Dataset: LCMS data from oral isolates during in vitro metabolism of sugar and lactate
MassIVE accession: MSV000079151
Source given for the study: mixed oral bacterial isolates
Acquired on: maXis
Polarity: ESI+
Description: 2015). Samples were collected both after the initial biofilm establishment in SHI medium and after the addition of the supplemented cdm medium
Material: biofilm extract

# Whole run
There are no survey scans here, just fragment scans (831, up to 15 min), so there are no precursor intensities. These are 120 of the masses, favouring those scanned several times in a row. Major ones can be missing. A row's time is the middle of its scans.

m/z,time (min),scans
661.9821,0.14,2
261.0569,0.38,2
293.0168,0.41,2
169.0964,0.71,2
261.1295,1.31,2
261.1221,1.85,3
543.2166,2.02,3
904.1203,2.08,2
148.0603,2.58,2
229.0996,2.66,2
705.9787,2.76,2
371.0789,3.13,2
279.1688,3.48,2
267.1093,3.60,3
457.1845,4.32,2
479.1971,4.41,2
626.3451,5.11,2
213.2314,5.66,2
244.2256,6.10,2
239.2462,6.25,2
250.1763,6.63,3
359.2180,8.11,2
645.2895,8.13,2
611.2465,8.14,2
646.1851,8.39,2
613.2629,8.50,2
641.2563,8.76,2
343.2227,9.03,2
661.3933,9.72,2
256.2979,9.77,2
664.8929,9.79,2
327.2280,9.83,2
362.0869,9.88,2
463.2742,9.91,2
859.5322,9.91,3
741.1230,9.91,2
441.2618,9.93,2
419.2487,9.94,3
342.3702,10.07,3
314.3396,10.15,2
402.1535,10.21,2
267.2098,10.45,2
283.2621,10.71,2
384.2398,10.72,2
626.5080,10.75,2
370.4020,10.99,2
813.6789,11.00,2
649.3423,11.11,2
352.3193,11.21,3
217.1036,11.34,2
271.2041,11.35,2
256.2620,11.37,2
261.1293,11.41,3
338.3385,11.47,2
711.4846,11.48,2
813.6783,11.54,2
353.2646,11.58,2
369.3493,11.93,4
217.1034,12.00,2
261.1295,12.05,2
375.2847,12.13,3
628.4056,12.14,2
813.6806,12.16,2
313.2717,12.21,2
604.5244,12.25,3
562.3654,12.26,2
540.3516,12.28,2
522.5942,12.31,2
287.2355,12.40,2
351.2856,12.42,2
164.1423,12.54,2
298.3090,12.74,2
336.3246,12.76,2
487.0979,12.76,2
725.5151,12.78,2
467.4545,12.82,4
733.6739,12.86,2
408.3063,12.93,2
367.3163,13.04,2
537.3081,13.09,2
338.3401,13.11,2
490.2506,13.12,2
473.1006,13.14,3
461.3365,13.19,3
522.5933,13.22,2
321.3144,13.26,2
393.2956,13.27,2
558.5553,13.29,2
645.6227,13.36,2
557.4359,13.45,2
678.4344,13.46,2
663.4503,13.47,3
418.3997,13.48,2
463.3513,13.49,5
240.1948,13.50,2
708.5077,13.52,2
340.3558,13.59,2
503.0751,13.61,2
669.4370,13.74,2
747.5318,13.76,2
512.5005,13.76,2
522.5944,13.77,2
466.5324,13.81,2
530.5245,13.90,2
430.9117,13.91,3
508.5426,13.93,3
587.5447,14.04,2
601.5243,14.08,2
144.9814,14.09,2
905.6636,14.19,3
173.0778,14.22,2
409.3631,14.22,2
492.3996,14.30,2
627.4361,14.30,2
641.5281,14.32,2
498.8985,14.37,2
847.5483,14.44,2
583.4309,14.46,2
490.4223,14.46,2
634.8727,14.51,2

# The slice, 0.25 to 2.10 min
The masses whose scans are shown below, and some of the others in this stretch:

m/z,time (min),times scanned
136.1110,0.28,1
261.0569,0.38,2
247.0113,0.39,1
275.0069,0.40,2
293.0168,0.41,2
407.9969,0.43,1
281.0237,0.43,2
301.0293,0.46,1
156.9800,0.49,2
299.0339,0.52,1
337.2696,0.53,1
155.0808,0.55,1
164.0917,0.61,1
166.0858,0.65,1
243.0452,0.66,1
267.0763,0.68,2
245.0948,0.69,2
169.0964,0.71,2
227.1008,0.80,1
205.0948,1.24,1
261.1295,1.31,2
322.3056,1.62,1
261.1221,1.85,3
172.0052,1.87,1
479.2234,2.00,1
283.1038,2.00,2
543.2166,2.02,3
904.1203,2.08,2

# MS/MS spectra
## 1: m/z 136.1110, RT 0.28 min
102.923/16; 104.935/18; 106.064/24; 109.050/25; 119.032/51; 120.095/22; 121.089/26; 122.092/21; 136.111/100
Best ion formula, uncertain: C9H14N+. This scan alone may not settle the call.

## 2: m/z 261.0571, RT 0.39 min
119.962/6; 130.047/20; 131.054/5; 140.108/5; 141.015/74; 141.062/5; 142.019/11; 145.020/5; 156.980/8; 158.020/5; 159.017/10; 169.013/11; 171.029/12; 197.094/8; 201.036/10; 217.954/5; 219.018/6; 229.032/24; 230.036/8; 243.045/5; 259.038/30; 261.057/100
Losses from the precursor: C2H4O2 to 201.036.

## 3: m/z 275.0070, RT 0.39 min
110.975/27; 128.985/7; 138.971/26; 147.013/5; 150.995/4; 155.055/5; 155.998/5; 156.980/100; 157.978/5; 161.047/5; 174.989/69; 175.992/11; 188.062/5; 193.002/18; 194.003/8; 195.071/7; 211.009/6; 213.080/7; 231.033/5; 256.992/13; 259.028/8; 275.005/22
Reads as metal adduct ion.

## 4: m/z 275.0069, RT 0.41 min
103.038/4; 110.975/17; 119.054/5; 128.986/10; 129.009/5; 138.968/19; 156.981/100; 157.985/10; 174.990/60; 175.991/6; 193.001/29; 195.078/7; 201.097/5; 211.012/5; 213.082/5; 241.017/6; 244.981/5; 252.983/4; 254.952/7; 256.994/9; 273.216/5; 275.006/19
Reads as metal adduct ion.

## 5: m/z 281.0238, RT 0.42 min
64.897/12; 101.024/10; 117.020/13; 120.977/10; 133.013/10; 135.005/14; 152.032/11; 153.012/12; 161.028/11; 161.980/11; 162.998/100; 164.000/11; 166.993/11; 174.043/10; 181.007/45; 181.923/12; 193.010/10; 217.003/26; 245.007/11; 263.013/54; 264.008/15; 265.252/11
Losses from the precursor: H2O to 263.013.

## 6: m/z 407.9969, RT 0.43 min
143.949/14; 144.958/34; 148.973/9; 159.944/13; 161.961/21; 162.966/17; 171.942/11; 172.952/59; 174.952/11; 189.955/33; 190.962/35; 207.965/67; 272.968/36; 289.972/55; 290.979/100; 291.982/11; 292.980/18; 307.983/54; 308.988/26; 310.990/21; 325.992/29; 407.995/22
Reads as inorganic or metal-containing ion.

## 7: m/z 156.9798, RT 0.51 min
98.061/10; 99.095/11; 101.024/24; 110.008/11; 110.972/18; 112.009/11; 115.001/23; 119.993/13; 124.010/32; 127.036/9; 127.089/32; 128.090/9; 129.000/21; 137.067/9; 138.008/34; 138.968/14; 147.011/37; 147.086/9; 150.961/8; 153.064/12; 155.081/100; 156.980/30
Losses from the precursor: H2O to 138.968, CH2O2 to 110.972.

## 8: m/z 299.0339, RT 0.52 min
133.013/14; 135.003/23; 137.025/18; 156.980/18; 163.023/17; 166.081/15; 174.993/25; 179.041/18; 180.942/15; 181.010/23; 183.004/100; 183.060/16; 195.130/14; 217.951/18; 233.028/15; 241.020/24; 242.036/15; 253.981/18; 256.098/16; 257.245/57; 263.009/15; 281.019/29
Losses from the precursor: H2O to 281.019, 2 H2O to 263.009.

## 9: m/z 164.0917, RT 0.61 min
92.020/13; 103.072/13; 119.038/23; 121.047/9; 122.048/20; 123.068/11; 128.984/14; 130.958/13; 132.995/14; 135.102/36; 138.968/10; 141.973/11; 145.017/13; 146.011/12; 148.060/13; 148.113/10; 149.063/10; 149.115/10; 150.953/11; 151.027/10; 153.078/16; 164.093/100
Best ion formula, uncertain: C7H10N5+. This scan alone may not settle the call. Some main peaks are unassigned, so the spectrum may be mixed.

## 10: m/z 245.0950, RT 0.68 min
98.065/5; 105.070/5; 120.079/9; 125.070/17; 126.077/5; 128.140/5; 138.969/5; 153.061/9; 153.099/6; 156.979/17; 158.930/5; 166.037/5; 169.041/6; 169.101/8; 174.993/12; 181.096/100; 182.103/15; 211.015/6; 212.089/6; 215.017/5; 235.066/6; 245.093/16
Likely formula C10H16N2O3S ([M+H]+, ion C10H17N2O3S+). This scan alone may not settle the call.
Peaks:
  105.070 C8H9+
  120.079 C8H10N+
  125.070 C6H9N2O+
  169.041 C7H9N2OS+
  181.096 C9H13N2O2+
  245.093 C10H17N2O3S+ (precursor)
Chance of each structure for C10H16N2O3S [M+H]+:
  Cyclo(L-Pro-OMet), C[S+]([O-])CCC1NC(=O)C2CCCN2C1=O, p=15%
  not listed, p=85%

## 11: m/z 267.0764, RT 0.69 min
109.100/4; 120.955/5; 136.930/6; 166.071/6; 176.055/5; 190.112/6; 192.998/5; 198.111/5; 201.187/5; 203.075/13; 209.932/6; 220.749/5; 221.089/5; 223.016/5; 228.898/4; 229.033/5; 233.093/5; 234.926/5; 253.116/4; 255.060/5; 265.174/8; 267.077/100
Elutes with scan 10, and together they fit one molecule, C10H16N2O3S, as [M+H]+ there and [M+Na]+ here. The ion is then C10H16N2NaO3S+.

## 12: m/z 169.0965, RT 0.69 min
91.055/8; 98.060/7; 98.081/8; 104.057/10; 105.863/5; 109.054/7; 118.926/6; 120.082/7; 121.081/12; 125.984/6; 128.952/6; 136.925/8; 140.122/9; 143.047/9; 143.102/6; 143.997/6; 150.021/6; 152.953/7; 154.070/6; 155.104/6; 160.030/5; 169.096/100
Best ion formula, uncertain: C8H13N2O2+. This scan alone may not settle the call.

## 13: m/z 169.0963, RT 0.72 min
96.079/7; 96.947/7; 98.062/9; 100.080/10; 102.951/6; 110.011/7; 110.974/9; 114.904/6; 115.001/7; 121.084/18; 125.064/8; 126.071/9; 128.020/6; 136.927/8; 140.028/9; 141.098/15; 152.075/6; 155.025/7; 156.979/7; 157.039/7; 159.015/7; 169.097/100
Best ion formula, uncertain: C8H13N2O2+. This scan alone may not settle the call.

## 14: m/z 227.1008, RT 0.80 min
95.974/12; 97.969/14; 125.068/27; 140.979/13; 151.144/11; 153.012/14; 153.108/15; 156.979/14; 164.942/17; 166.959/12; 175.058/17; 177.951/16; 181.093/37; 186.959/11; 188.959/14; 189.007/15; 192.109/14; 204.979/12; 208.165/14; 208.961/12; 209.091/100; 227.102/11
Best ion formula, uncertain: C10H15N2O4+. This scan alone may not settle the call. Some main peaks are unassigned, so the spectrum may be mixed.

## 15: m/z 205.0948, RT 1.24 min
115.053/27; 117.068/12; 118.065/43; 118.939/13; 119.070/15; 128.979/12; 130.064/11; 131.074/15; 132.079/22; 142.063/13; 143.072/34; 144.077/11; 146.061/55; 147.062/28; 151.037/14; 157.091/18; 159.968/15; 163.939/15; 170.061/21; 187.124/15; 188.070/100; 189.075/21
Losses from the precursor: CH4S to 157.091.

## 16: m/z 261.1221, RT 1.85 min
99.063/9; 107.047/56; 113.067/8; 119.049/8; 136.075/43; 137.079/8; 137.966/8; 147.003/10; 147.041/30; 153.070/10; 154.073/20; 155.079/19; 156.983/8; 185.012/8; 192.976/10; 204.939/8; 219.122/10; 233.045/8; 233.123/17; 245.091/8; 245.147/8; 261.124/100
Tentatively cyclo(tyrosyl-prolyl), O=C1NC(Cc2ccc(O)cc2)C(=O)N2CCCC12 or a related isomer (C14H16N2O3, [M+H]+).

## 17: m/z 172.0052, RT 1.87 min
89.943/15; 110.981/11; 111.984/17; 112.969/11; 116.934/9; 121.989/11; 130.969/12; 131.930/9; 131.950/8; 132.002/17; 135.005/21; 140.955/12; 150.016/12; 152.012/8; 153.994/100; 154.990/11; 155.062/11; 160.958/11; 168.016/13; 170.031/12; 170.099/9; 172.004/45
Best ion formula, uncertain: C6H6NO3S+. This scan alone may not settle the call.

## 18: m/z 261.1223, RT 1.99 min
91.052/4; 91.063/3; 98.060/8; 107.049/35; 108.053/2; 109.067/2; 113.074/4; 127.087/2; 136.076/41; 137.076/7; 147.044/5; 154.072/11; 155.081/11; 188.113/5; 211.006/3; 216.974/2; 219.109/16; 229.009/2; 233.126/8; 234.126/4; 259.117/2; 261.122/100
Likely cyclo(tyrosyl-prolyl), O=C1NC(Cc2ccc(O)cc2)C(=O)N2CCCC12 or a close isomer (C14H16N2O3, [M+H]+).
Peaks:
  91.052 C2H7N2O2+
  98.060 C5H8NO+
  107.049 C7H7O+
  127.087 C6H11N2O+
  136.076 C8H10NO+
  147.044 C9H7O2+
  155.081 C7H11N2O2+
  233.126 C13H17N2O2+

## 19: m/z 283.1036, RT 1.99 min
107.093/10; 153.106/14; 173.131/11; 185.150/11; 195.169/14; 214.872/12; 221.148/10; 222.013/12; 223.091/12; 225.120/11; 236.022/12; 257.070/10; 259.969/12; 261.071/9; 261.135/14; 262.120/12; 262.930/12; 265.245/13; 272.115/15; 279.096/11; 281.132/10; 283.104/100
Ion formula C14H16N2NaO3+; adduct and structure open. Another ion of the same compound would help confirm this. Some main peaks are unassigned, so the spectrum may be mixed.

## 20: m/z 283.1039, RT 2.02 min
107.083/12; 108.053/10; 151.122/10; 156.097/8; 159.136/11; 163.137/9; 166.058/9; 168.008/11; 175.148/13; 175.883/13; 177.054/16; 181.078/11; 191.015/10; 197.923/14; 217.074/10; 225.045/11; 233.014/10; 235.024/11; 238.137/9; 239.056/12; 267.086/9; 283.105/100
Best ion formula, uncertain: C14H16N2NaO3+. Another ion of the same compound would help confirm this.

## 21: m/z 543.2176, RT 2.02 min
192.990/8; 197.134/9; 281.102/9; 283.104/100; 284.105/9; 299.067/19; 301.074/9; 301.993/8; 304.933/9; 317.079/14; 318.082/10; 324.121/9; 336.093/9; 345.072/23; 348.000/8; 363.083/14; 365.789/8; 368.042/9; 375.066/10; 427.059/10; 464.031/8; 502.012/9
Ion formula C28H32N4NaO6+; adduct and structure open. This scan alone may not settle the call.
Peaks:
  197.134 C15H17+
  301.074 C17H9N4O2+
  318.082 C16H13N3NaO3+
  375.066 C17H12N4NaO5+

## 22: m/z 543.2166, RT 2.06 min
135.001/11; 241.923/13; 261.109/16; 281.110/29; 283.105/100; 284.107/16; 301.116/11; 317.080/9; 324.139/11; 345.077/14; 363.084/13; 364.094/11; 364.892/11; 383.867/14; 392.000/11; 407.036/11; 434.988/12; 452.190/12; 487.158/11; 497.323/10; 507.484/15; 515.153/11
Ion formula C28H32N4NaO6+; adduct and structure open. This scan alone may not settle the call.
Peaks:
  452.190 C26H27N3NaO3+
  487.158 C24H24N4NaO6+

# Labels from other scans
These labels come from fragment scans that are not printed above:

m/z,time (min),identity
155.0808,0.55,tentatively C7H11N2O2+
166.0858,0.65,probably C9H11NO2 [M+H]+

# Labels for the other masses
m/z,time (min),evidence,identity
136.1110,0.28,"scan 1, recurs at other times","tentatively C9H14N+ (perhaps background, or a peak's tail)"
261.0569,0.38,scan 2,unknown
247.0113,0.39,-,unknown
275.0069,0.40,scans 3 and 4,probably a metal adduct ion
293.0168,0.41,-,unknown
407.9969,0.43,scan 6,probably an inorganic or metal-containing ion
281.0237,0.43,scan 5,unknown
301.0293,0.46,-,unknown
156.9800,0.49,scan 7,unknown
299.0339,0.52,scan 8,unknown
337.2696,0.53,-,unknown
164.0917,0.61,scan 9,tentatively C7H10N5+ (the spectrum may be mixed)
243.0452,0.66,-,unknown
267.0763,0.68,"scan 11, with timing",probably [M+Na]+ of the molecule that gives 245.0948 (C10H16N2O3S)
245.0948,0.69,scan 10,probably C10H16N2O3S [M+H]+
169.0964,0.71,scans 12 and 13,tentatively C8H13N2O2+
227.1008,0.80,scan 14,tentatively C10H15N2O4+ (the spectrum may be mixed)
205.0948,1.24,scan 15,unknown
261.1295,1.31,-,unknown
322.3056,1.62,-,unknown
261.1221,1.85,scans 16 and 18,"likely cyclo(tyrosyl-prolyl) or an isomer, C14H16N2O3 [M+H]+"
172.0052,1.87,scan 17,tentatively C6H6NO3S+
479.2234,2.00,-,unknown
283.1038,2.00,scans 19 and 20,probably C14H16N2NaO3+ (the spectrum may be mixed)
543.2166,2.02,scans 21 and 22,probably C28H32N4NaO6+
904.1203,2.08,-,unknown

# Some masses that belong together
- At 0.69 min, 2 masses probably come from one molecule, C10H16N2O3S: 245.0948 [M+H]+ and 267.0763 [M+Na]+.